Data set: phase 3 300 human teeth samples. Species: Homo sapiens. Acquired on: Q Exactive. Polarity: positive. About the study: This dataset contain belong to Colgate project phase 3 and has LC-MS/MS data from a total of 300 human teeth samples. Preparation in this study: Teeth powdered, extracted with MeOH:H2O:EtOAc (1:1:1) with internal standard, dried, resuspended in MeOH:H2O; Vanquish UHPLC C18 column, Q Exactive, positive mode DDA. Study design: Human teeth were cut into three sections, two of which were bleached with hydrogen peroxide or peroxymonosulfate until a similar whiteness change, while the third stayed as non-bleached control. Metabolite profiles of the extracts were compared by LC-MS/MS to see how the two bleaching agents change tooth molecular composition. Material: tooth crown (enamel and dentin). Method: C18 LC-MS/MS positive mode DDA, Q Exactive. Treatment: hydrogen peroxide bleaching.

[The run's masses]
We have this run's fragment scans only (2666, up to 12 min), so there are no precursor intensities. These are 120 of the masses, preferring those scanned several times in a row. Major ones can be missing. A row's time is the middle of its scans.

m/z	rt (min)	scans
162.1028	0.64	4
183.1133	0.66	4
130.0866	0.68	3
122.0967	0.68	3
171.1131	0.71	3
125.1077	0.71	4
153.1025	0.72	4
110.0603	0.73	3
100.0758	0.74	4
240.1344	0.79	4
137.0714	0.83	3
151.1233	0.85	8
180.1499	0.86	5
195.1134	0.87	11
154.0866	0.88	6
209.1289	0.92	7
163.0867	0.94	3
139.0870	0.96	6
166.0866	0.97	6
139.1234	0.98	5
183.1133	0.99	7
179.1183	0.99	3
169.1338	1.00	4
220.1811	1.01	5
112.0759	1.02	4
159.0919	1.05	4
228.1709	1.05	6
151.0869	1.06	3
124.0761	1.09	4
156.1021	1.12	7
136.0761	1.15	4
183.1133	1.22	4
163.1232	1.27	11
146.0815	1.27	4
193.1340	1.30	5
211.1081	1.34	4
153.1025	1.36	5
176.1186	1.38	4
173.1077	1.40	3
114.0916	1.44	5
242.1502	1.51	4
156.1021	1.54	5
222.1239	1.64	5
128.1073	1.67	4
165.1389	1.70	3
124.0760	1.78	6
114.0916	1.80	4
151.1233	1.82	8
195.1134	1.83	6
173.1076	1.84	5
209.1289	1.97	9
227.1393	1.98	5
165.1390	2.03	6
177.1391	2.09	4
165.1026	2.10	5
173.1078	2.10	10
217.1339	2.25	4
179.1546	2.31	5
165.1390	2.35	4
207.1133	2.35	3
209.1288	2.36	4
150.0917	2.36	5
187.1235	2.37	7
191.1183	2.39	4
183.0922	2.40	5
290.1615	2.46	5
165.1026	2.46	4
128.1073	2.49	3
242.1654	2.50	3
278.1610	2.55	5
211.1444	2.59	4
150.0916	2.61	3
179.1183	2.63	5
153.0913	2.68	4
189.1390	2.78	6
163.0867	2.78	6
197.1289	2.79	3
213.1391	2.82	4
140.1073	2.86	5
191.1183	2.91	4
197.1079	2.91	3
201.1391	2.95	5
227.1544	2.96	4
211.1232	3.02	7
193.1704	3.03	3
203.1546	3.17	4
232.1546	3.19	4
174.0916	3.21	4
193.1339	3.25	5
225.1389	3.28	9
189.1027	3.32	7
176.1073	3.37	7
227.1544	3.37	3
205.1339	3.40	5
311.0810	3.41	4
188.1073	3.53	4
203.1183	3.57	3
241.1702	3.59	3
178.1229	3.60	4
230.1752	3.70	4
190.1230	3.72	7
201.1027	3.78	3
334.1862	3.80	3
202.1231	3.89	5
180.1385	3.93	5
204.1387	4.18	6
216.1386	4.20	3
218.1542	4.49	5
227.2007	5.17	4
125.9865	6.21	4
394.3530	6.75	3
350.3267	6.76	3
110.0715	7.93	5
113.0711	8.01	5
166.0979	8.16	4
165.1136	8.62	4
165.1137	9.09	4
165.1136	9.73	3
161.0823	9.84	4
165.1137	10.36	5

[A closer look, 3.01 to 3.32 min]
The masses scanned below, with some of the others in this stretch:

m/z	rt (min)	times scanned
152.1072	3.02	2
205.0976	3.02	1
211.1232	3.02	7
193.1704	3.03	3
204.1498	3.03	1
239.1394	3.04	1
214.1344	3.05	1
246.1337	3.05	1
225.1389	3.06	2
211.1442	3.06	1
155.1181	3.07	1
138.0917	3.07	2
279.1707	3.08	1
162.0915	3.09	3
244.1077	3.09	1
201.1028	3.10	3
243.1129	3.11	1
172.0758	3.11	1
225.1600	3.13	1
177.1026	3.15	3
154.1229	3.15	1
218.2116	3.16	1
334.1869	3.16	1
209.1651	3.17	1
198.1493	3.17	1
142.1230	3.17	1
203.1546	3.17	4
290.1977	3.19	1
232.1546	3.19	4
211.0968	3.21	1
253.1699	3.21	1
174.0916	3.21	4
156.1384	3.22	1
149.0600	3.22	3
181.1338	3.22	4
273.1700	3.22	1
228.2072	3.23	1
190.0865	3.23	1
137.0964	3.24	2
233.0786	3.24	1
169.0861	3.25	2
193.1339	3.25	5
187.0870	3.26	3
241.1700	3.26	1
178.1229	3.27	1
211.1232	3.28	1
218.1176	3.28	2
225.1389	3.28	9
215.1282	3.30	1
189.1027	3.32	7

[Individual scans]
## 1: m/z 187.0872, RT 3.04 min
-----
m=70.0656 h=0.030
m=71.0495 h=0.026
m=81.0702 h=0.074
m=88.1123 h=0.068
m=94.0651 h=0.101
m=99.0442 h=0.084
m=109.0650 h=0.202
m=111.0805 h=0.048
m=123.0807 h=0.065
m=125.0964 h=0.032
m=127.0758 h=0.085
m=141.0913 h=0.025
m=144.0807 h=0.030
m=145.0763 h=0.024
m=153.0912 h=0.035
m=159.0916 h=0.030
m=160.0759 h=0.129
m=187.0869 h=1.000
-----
Ion formula C11H11N2O+; adduct and structure open. This scan alone may not settle the call.

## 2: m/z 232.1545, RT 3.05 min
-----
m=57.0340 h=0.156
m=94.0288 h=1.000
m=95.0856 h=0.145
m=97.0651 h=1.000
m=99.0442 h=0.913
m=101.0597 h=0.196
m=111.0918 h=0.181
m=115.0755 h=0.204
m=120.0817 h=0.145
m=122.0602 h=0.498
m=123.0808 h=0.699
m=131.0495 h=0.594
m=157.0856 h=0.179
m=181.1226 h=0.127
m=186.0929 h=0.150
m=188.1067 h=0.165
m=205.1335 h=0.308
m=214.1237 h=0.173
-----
Ion formula C11H22NO4+; adduct and structure open. (p = 1.00).
Peak assignments:
- 57.0340 = C3H5O+ (C8H17NO3 lost)
- 95.0856 = C7H11+ (C4H11NO4 lost)
- 97.0651 = C6H9O+ (C5H13NO3 lost)
- 99.0442 = C5H7O2+ (C6H15NO2 lost)
- 101.0597 = C5H9O2+ (C6H13NO2 lost)
- 115.0755 = C6H11O2+ (C5H11NO2 lost)
- 123.0808 = C8H11O+
- 157.0856 = C8H13O3+ (C3H9NO lost)

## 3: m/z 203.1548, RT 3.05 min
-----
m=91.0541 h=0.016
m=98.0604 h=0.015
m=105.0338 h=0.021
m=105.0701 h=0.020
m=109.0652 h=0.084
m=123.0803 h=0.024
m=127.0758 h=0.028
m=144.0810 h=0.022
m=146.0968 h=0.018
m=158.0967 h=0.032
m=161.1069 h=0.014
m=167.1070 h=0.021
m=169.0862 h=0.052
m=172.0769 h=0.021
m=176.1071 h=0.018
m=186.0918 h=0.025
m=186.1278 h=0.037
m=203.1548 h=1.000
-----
Best ion formula, uncertain: C13H19N2+. This scan alone may not settle the call.

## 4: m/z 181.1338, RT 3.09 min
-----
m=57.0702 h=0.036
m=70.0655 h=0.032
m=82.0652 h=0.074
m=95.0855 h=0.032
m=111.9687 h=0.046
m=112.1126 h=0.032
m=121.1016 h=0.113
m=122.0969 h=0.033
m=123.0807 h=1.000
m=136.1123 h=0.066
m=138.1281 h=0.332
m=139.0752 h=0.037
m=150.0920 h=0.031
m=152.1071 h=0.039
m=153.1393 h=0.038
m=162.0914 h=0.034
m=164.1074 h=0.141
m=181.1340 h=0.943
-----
Ion formula C10H17N2O+; adduct and structure open. (p = 0.98).
Peak assignments:
- 82.0652 = C5H8N+ (C5H9NO lost)
- 121.1016 = C9H13+ (CH4N2O lost)
- 123.0807 = C8H11O+ (C2H6N2 lost)
- 136.1123 = C9H14N+ (CH3NO lost)
- 138.1281 = C9H16N+ (HNCO lost)
- 164.1074 = C10H14NO+ (NH3 lost)
- 181.1340 = C10H17N2O+ precursor

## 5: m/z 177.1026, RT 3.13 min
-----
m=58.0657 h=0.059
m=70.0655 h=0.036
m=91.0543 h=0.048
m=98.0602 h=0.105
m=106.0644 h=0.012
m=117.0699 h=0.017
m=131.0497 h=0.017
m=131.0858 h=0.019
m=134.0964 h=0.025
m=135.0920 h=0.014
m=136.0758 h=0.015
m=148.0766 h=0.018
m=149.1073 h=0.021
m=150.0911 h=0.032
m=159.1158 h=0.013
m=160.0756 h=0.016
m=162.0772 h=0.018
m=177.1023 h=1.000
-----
Best ion formula, uncertain: C10H13N2O+. (p = 0.80).
Peak assignments:
- 58.0657 = C3H8N+ (C7H5NO lost)
- 70.0655 = C4H8N+ (C6H5NO lost)
- 91.0543 = C7H7+ (C3H6N2O lost)
- 98.0602 = C5H8NO+ (C5H5N lost)
- 106.0644 = C7H8N+ (C3H5NO lost)
- 117.0699 = C9H9+ (CH4N2O lost)
- 131.0497 = C9H7O+ (CH6N2 lost)
- 134.0964 = C9H12N+ (HNCO lost)
- 135.0920 = C8H11N2+ (C2H2O lost)
- 136.0758 = C8H10NO+ (C2H3N lost)
- 148.0766 = C9H10NO+ (CH3N lost)
- 149.1073 = C9H13N2+ (CO lost)
- 150.0911 = C9H12NO+ (HCN lost)
- 160.0756 = C10H10NO+ (NH3 lost)
- 177.1023 = C10H13N2O+ precursor

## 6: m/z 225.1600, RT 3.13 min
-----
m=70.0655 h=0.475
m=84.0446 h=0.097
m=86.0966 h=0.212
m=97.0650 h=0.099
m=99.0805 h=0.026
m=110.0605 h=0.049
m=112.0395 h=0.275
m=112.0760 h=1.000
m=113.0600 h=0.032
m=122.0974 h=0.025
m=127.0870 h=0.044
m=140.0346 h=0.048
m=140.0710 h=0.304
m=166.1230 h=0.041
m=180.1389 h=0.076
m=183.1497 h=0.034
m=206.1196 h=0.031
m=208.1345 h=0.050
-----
Ion formula C12H21N2O2+; adduct and structure open. (p = 0.99).
Peak assignments:
- 70.0655 = C4H8N+ (C8H13NO2 lost)
- 84.0446 = C4H6NO+ (C8H15NO lost)
- 86.0966 = C5H12N+ (C7H9NO2 lost)
- 97.0650 = C6H9O+ (C6H12N2O lost)
- 110.0605 = C6H8NO+ (C6H13NO lost)
- 112.0395 = C5H6NO2+ (C7H15N lost)
- 112.0760 = C6H10NO+ (C6H11NO lost)
- 127.0870 = C6H11N2O+ (C6H10O lost)
- 140.0710 = C7H10NO2+ (C5H11N lost)
- 166.1230 = C10H16NO+ (C2H5NO lost)
- 180.1389 = C11H18NO+ (CH3NO lost)
- 208.1345 = C12H18NO2+ (NH3 lost)

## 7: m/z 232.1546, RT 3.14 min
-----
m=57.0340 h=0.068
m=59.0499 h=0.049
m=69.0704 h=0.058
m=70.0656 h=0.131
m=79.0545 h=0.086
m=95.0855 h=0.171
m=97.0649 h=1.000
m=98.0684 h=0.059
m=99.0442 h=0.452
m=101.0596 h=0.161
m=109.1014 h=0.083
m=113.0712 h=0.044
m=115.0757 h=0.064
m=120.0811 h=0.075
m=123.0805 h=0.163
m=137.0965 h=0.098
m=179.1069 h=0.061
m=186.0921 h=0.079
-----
C11H22NO4+; most likely C11H18O4 as [M+NH4]+. No structure assigned. (p = 0.93).
Peak assignments:
- 57.0340 = C3H5O+ (C8H17NO3 lost)
- 59.0499 = C3H7O+ (C8H15NO3 lost)
- 69.0704 = C5H9+ (C6H13NO4 lost)
- 79.0545 = C6H7+
- 95.0855 = C7H11+ (C4H11NO4 lost)
- 97.0649 = C6H9O+ (C5H13NO3 lost)
- 99.0442 = C5H7O2+ (C6H15NO2 lost)
- 101.0596 = C5H9O2+ (C6H13NO2 lost)
- 109.1014 = C8H13+ (C3H9NO4 lost)
- 115.0757 = C6H11O2+ (C5H11NO2 lost)
- 123.0805 = C8H11O+
- 137.0965 = C9H13O+
- 179.1069 = C11H15O2+ (2 H2O + NH3 lost)

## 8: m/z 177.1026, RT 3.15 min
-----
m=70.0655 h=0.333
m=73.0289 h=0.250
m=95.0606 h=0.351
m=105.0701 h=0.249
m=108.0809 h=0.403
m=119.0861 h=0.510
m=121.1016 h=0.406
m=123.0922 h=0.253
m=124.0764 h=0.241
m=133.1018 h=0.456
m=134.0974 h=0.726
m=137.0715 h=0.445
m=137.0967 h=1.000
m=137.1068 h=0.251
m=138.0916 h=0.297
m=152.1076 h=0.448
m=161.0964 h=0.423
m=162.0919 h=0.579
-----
Best ion formula, uncertain: C10H13N2O+. (p = 0.75).
Peak assignments:
- 70.0655 = C4H8N+ (C6H5NO lost)
- 95.0606 = C5H7N2+ (C5H6O lost)
- 105.0701 = C8H9+ (C2H4N2O lost)
- 108.0809 = C7H10N+ (C3H3NO lost)
- 119.0861 = C9H11+ (CH2N2O lost)
- 121.1016 = C9H13+ (CN2O lost)
- 123.0922 = C7H11N2+ (C3H2O lost)
- 124.0764 = C7H10NO+ (C3H3N lost)
- 134.0974 = C9H12N+ (HNCO lost)
- 137.0715 = C7H9N2O+ (C3H4 lost)
- 137.0967 = C9H13O+ (CN2 lost)
- 138.0916 = C8H12NO+ (C2HN lost)

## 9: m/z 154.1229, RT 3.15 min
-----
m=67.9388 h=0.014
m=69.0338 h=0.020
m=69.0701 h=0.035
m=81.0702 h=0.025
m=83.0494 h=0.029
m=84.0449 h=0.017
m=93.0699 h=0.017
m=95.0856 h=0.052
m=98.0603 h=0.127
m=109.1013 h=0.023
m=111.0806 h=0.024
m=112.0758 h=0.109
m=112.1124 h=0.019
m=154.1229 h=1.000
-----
Ion formula C9H16NO+; adduct and structure open. (p = 1.00).
Peak assignments:
- 69.0338 = C4H5O+ (C5H11N lost)
- 69.0701 = C5H9+ (C4H7NO lost)
- 81.0702 = C6H9+ (C3H7NO lost)
- 83.0494 = C5H7O+ (C4H9N lost)
- 84.0449 = C4H6NO+ (C5H10 lost)
- 93.0699 = C7H9+ (C2H7NO lost)
- 95.0856 = C7H11+ (C2H5NO lost)
- 98.0603 = C5H8NO+ (C4H8 lost)
- 109.1013 = C8H13+ (CH3NO lost)
- 111.0806 = C7H11O+ (C2H5N lost)
- 112.0758 = C6H10NO+ (C3H6 lost)
- 112.1124 = C7H14N+ (C2H2O lost)
- 154.1229 = C9H16NO+ precursor

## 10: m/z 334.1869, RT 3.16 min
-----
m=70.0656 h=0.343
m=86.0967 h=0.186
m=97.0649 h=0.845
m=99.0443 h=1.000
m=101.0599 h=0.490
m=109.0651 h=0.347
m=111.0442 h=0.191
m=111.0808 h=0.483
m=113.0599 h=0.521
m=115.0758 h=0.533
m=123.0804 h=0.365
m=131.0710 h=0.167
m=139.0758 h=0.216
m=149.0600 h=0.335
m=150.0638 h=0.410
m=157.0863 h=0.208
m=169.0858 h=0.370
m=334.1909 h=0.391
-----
Ion formula C15H28NO7+; adduct and structure open. (p = 0.98).
Peak assignments:
- 97.0649 = C6H9O+
- 99.0443 = C5H7O2+
- 101.0599 = C5H9O2+
- 109.0651 = C7H9O+
- 111.0442 = C6H7O2+
- 111.0808 = C7H11O+
- 113.0599 = C6H9O2+
- 115.0758 = C6H11O2+
- 123.0804 = C8H11O+
- 131.0710 = C6H11O3+
- 139.0758 = C8H11O2+ (C7H17NO5 lost)
- 149.0600 = C9H9O2+
- 157.0863 = C8H13O3+ (C7H15NO4 lost)
- 169.0858 = C9H13O3+ (C6H15NO4 lost)

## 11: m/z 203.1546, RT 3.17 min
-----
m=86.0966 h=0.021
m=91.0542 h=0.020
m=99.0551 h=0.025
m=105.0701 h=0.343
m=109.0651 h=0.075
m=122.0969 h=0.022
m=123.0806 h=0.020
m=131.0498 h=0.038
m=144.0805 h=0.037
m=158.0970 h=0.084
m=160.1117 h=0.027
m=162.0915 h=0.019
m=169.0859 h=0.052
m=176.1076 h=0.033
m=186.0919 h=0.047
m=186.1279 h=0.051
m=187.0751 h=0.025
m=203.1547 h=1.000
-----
Best ion formula, uncertain: C13H19N2+. (p = 0.82).
Peak assignments:
- 86.0966 = C5H12N+ (C8H7N lost)
- 91.0542 = C7H7+ (C6H12N2 lost)
- 105.0701 = C8H9+ (C5H10N2 lost)
- 122.0969 = C8H12N+ (C5H7N lost)
- 144.0805 = C10H10N+ (C3H9N lost)
- 158.0970 = C11H12N+ (C2H7N lost)
- 160.1117 = C11H14N+ (C2H5N lost)
- 186.1279 = C13H16N+ (NH3 lost)
- 203.1547 = C13H19N2+ precursor

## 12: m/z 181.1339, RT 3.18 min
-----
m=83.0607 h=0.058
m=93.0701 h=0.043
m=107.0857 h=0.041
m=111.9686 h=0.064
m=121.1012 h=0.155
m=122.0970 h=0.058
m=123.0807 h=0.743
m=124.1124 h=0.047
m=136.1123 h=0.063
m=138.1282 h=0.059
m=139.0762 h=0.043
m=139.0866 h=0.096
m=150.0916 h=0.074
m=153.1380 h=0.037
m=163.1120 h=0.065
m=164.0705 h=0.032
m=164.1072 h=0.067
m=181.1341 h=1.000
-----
Ion formula C10H17N2O+; adduct and structure open. (p = 0.98).
Peak assignments:
- 83.0607 = C4H7N2+ (C6H10O lost)
- 93.0701 = C7H9+ (C3H8N2O lost)
- 107.0857 = C8H11+ (C2H6N2O lost)
- 121.1012 = C9H13+ (CH4N2O lost)
- 122.0970 = C8H12N+ (C2H5NO lost)
- 123.0807 = C8H11O+ (C2H6N2 lost)
- 124.1124 = C8H14N+ (C2H3NO lost)
- 136.1123 = C9H14N+ (CH3NO lost)
- 138.1282 = C9H16N+ (HNCO lost)
- 139.0866 = C7H11N2O+ (C3H6 lost)
- 150.0916 = C9H12NO+ (CH5N lost)
- 153.1380 = C9H17N2+ (CO lost)
- 164.1072 = C10H14NO+ (NH3 lost)
- 181.1341 = C10H17N2O+ precursor

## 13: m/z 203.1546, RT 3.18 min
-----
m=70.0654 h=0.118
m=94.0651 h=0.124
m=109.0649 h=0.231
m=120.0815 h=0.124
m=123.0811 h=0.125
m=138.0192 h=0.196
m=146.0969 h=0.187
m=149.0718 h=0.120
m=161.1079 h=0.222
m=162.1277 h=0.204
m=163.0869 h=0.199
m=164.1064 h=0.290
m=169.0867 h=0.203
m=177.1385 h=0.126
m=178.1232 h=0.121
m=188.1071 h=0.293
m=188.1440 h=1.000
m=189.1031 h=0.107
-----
Best ion formula, uncertain: C13H19N2+. This scan alone may not settle the call.

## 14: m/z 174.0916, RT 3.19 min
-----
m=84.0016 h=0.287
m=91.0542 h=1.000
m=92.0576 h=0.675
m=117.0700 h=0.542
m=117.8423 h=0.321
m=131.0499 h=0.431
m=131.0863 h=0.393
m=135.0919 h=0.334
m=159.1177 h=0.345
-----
Ion formula C11H12NO+; adduct and structure open. This scan alone may not settle the call. (p = 0.95).
Peak assignments:
- 91.0542 = C7H7+ (C4H5NO lost)
- 117.0700 = C9H9+ (C2H3NO lost)
- 131.0499 = C9H7O+ (C2H5N lost)
- 131.0863 = C10H11+ (HNCO lost)

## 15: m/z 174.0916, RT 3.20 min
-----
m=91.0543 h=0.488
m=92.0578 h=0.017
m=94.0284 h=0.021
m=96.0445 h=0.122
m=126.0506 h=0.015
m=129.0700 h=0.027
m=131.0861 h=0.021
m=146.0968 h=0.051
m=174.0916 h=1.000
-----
Ion formula C11H12NO+; adduct and structure open. (p = 1.00).
Peak assignments:
- 91.0543 = C7H7+ (C4H5NO lost)
- 94.0284 = C5H4NO+ (C6H8 lost)
- 96.0445 = C5H6NO+ (C6H6 lost)
- 129.0700 = C10H9+ (CH3NO lost)
- 131.0861 = C10H11+ (HNCO lost)
- 146.0968 = C10H12N+ (CO lost)
- 174.0916 = C11H12NO+ precursor

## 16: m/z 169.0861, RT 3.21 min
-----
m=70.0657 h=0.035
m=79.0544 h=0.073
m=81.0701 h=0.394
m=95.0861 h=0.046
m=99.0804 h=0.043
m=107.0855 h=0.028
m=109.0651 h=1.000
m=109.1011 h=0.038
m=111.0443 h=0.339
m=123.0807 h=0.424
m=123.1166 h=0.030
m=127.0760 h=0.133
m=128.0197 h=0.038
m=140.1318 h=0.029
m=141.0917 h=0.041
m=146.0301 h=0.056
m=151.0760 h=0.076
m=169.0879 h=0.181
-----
Ion formula C9H13O3+; adduct and structure open. (p = 1.00).
Peak assignments:
- 79.0544 = C6H7+ (C3H6O3 lost)
- 81.0701 = C6H9+ (C3H4O3 lost)
- 95.0861 = C7H11+ (C2H2O3 lost)
- 99.0804 = C6H11O+ (C3H2O2 lost)
- 109.0651 = C7H9O+ (C2H4O2 lost)
- 111.0443 = C6H7O2+ (C3H6O lost)
- 123.0807 = C8H11O+ (CH2O2 lost)
- 127.0760 = C7H11O2+ (C2H2O lost)
- 141.0917 = C8H13O2+ (CO lost)
- 151.0760 = C9H11O2+ (H2O lost)
- 169.0879 = C9H13O3+ precursor

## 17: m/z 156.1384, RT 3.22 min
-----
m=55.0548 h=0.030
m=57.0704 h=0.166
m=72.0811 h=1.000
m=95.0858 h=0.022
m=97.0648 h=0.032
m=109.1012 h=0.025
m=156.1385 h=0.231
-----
C9H18NO+; most likely C9H17NO as [M+H]+. No structure assigned. (p = 0.85).
Peak assignments:
- 57.0704 = C4H9+ (C5H9NO lost)
- 72.0811 = C4H10N+ (C5H8O lost)
- 156.1385 = C9H18NO+ precursor

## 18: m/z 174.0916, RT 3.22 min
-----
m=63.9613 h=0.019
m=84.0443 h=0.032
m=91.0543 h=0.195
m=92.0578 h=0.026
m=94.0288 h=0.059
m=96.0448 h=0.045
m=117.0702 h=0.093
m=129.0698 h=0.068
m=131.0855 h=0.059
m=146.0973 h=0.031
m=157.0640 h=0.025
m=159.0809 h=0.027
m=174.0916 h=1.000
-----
Ion formula C11H12NO+; adduct and structure open. (p = 1.00).
Peak assignments:
- 84.0443 = C4H6NO+ (C7H6 lost)
- 91.0543 = C7H7+ (C4H5NO lost)
- 94.0288 = C5H4NO+ (C6H8 lost)
- 96.0448 = C5H6NO+ (C6H6 lost)
- 117.0702 = C9H9+ (C2H3NO lost)
- 129.0698 = C10H9+ (CH3NO lost)
- 131.0855 = C10H11+ (HNCO lost)
- 146.0973 = C10H12N+ (CO lost)
- 174.0916 = C11H12NO+ precursor

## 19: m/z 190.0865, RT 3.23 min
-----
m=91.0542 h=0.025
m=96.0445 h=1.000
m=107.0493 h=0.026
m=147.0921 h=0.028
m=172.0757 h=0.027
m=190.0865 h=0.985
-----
Ion formula C11H12NO2+; adduct and structure open. (p = 0.97).
Peak assignments:
- 96.0445 = C5H6NO+ (C6H6O lost)
- 190.0865 = C11H12NO2+ precursor

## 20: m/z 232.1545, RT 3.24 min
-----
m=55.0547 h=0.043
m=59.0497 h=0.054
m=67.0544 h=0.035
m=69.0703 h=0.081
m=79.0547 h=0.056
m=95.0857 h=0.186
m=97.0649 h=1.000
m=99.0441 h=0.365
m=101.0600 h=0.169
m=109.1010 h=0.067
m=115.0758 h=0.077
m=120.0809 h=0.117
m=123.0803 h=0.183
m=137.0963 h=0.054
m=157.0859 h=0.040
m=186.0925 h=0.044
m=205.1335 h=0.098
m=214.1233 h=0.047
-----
C11H22NO4+; most likely C11H18O4 as [M+NH4]+. No structure assigned. (p = 0.96).
Peak assignments:
- 55.0547 = C4H7+ (C7H15NO4 lost)
- 59.0497 = C3H7O+ (C8H15NO3 lost)
- 69.0703 = C5H9+ (C6H13NO4 lost)
- 79.0547 = C6H7+
- 95.0857 = C7H11+ (C4H11NO4 lost)
- 97.0649 = C6H9O+ (C5H13NO3 lost)
- 99.0441 = C5H7O2+ (C6H15NO2 lost)
- 101.0600 = C5H9O2+ (C6H13NO2 lost)
- 109.1010 = C8H13+ (C3H9NO4 lost)
- 115.0758 = C6H11O2+ (C5H11NO2 lost)
- 123.0803 = C8H11O+
- 137.0963 = C9H13O+

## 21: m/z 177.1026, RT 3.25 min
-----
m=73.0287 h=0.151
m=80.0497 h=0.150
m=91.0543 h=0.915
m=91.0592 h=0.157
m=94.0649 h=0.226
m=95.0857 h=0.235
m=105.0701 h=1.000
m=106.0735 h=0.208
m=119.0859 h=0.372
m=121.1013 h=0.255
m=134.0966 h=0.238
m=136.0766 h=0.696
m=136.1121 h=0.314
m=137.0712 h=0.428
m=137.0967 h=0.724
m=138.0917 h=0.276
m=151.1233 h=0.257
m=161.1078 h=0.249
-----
Ion formula C10H13N2O+; adduct and structure open. (p = 0.95).
Peak assignments:
- 80.0497 = C5H6N+ (C5H7NO lost)
- 91.0543 = C7H7+ (C3H6N2O lost)
- 94.0649 = C6H8N+ (C4H5NO lost)
- 95.0857 = C7H11+ (C3H2N2O lost)
- 105.0701 = C8H9+ (C2H4N2O lost)
- 119.0859 = C9H11+ (CH2N2O lost)
- 121.1013 = C9H13+ (CN2O lost)
- 134.0966 = C9H12N+ (HNCO lost)
- 136.0766 = C8H10NO+ (C2H3N lost)
- 137.0712 = C7H9N2O+ (C3H4 lost)
- 137.0967 = C9H13O+ (CN2 lost)
- 138.0917 = C8H12NO+ (C2HN lost)

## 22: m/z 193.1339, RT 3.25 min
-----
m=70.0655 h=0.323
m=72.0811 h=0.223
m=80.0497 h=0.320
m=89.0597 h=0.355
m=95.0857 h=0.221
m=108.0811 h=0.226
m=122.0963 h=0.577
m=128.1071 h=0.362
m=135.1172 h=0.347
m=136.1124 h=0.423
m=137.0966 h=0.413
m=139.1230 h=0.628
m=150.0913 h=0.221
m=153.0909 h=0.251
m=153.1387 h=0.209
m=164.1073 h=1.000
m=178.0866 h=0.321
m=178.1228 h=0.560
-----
Best ion formula, uncertain: C11H17N2O+. (p = 0.58).
Peak assignments:
- 70.0655 = C4H8N+ (C7H9NO lost)
- 72.0811 = C4H10N+ (C7H7NO lost)
- 80.0497 = C5H6N+ (C6H11NO lost)
- 95.0857 = C7H11+ (C4H6N2O lost)
- 108.0811 = C7H10N+ (C4H7NO lost)
- 122.0963 = C8H12N+ (C3H5NO lost)
- 128.1071 = C7H14NO+ (C4H3N lost)
- 135.1172 = C10H15+ (CH2N2O lost)
- 136.1124 = C9H14N+ (C2H3NO lost)
- 137.0966 = C9H13O+ (C2H4N2 lost)
- 139.1230 = C8H15N2+ (C3H2O lost)
- 150.0913 = C9H12NO+ (C2H5N lost)
- 164.1073 = C10H14NO+ (CH3N lost)

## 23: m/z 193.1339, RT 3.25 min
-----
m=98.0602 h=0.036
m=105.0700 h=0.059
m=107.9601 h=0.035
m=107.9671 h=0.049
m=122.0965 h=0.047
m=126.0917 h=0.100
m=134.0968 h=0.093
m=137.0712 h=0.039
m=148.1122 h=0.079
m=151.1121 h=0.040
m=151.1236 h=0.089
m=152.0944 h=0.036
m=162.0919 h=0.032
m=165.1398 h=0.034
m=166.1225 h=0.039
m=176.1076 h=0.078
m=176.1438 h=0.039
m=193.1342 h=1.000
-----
Best ion formula, uncertain: C11H17N2O+. (p = 0.88).
Peak assignments:
- 98.0602 = C5H8NO+ (C6H9N lost)
- 105.0700 = C8H9+ (C3H8N2O lost)
- 122.0965 = C8H12N+ (C3H5NO lost)
- 126.0917 = C7H12NO+ (C4H5N lost)
- 134.0968 = C9H12N+ (C2H5NO lost)
- 137.0712 = C7H9N2O+ (C4H8 lost)
- 148.1122 = C10H14N+ (CH3NO lost)
- 151.1121 = C10H15O+ (CH2N2 lost)
- 151.1236 = C9H15N2+ (C2H2O lost)
- 152.0944 = C8H12N2O+•
- 162.0919 = C10H12NO+ (CH5N lost)
- 165.1398 = C10H17N2+ (CO lost)
- 166.1225 = C10H16NO+ (HCN lost)
- 176.1076 = C11H14NO+ (NH3 lost)
- 193.1342 = C11H17N2O+ precursor

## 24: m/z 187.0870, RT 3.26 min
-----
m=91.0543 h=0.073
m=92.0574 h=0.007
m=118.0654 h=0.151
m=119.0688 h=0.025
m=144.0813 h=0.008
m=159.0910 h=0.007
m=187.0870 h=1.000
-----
C11H11N2O+; most likely C11H10N2O as [M+H]+. No structure assigned. (p = 0.91).
Possible structures for C11H10N2O [M+H]+ (probability):
- 0.28 4-benzylidene-2-methyl-1H-imidazol-5-one, CC1=NC(=Cc2ccccc2)C(=O)N1
- 0.72 none of these
Peak assignments:
- 91.0543 = C7H7+ (C4H4N2O lost)
- 118.0654 = C8H8N+ (C3H3NO lost)
- 144.0813 = C10H10N+ (HNCO lost)
- 187.0870 = C11H11N2O+ precursor

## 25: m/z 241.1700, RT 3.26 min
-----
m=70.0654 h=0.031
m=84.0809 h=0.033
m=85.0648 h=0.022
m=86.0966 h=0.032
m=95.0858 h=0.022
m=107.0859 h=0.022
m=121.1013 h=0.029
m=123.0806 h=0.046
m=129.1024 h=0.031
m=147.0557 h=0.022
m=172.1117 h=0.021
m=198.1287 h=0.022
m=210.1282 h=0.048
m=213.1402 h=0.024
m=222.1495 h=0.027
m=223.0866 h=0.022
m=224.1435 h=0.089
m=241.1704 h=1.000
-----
Best ion formula, uncertain: C16H21N2+. (p = 0.82).
Peak assignments:
- 70.0654 = C4H8N+ (C12H13N lost)
- 84.0809 = C5H10N+ (C11H11N lost)
- 86.0966 = C5H12N+ (C11H9N lost)
- 95.0858 = C7H11+ (C9H10N2 lost)
- 107.0859 = C8H11+ (C8H10N2 lost)
- 121.1013 = C9H13+ (C7H8N2 lost)
- 172.1117 = C12H14N+ (C4H7N lost)
- 198.1287 = C14H16N+ (C2H5N lost)
- 210.1282 = C15H16N+ (CH5N lost)
- 224.1435 = C16H18N+ (NH3 lost)
- 241.1704 = C16H21N2+ precursor

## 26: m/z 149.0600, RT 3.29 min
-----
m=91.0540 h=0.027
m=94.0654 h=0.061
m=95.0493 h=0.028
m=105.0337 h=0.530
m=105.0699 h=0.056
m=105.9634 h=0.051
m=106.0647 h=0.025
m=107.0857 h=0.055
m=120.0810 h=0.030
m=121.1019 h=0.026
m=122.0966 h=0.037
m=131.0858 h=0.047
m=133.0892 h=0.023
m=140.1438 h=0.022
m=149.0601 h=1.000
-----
C9H9O2+; most likely C9H8O2 as [M+H]+. No structure assigned. (p = 0.83).
Possible structures for C9H8O2 [M+H]+ (probability):
- 0.29 Vinyl benzoate, C=COC(=O)c1ccccc1
- 0.07 Cinnamic acid, O=C(O)C=Cc1ccccc1
- 0.64 none of these
Peak assignments:
- 91.0540 = C7H7+ (C2H2O2 lost)
- 95.0493 = C6H7O+ (C3H2O lost)
- 105.0337 = C7H5O+ (C2H4O lost)
- 105.0699 = C8H9+ (CO2 lost)
- 149.0601 = C9H9O2+ precursor

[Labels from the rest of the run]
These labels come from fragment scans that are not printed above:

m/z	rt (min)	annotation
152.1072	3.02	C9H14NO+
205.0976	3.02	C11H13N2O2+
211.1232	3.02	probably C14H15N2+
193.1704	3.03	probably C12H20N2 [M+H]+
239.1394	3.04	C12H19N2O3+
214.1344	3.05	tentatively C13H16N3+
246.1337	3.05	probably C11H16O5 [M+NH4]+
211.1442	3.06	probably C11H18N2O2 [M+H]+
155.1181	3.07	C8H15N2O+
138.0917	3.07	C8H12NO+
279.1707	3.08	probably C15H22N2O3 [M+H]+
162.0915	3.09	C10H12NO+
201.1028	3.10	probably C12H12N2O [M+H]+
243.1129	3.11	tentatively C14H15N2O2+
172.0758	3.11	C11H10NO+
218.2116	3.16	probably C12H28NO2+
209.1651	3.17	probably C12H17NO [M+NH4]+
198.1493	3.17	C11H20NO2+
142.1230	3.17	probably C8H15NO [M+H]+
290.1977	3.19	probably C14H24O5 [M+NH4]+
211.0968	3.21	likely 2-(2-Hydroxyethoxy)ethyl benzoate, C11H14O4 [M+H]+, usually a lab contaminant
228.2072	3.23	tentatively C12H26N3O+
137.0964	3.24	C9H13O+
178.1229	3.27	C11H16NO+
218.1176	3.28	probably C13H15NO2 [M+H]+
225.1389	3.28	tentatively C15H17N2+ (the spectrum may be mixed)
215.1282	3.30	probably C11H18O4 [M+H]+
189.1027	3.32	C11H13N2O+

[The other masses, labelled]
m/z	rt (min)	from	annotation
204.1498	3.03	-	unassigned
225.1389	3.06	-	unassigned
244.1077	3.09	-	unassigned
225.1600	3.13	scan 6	C12H21N2O2+
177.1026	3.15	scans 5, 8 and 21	tentatively C10H13N2O+
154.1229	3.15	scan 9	C9H16NO+
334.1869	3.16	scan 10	C15H28NO7+
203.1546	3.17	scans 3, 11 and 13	tentatively C13H19N2+
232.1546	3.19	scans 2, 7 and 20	probably C11H18O4 [M+NH4]+
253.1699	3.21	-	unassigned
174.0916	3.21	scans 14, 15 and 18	probably C11H12NO+
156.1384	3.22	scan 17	probably C9H17NO [M+H]+
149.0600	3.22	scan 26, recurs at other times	probably C9H8O2 [M+H]+ (perhaps background, or a peak's tail)
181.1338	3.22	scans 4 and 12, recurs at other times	C10H17N2O+ (perhaps background, or a peak's tail)
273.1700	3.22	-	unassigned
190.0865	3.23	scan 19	C11H12NO2+
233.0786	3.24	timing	probably [M+Na]+ of the molecule that gives 211.0968 (likely 2-(2-Hydroxyethoxy)ethyl benzoate), usually a lab contaminant
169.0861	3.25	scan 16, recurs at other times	C9H13O3+ (perhaps background, or a peak's tail)
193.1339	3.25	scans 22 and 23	tentatively C11H17N2O+
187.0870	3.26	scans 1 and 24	probably C11H10N2O [M+H]+
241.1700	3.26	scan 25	tentatively C16H21N2+
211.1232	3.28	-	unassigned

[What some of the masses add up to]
- At 3.21 min, 2 masses probably come from one molecule, likely 2-(2-Hydroxyethoxy)ethyl benzoate (C11H14O4), usually a lab contaminant: 211.0968 [M+H]+ and 233.0786 [M+Na]+.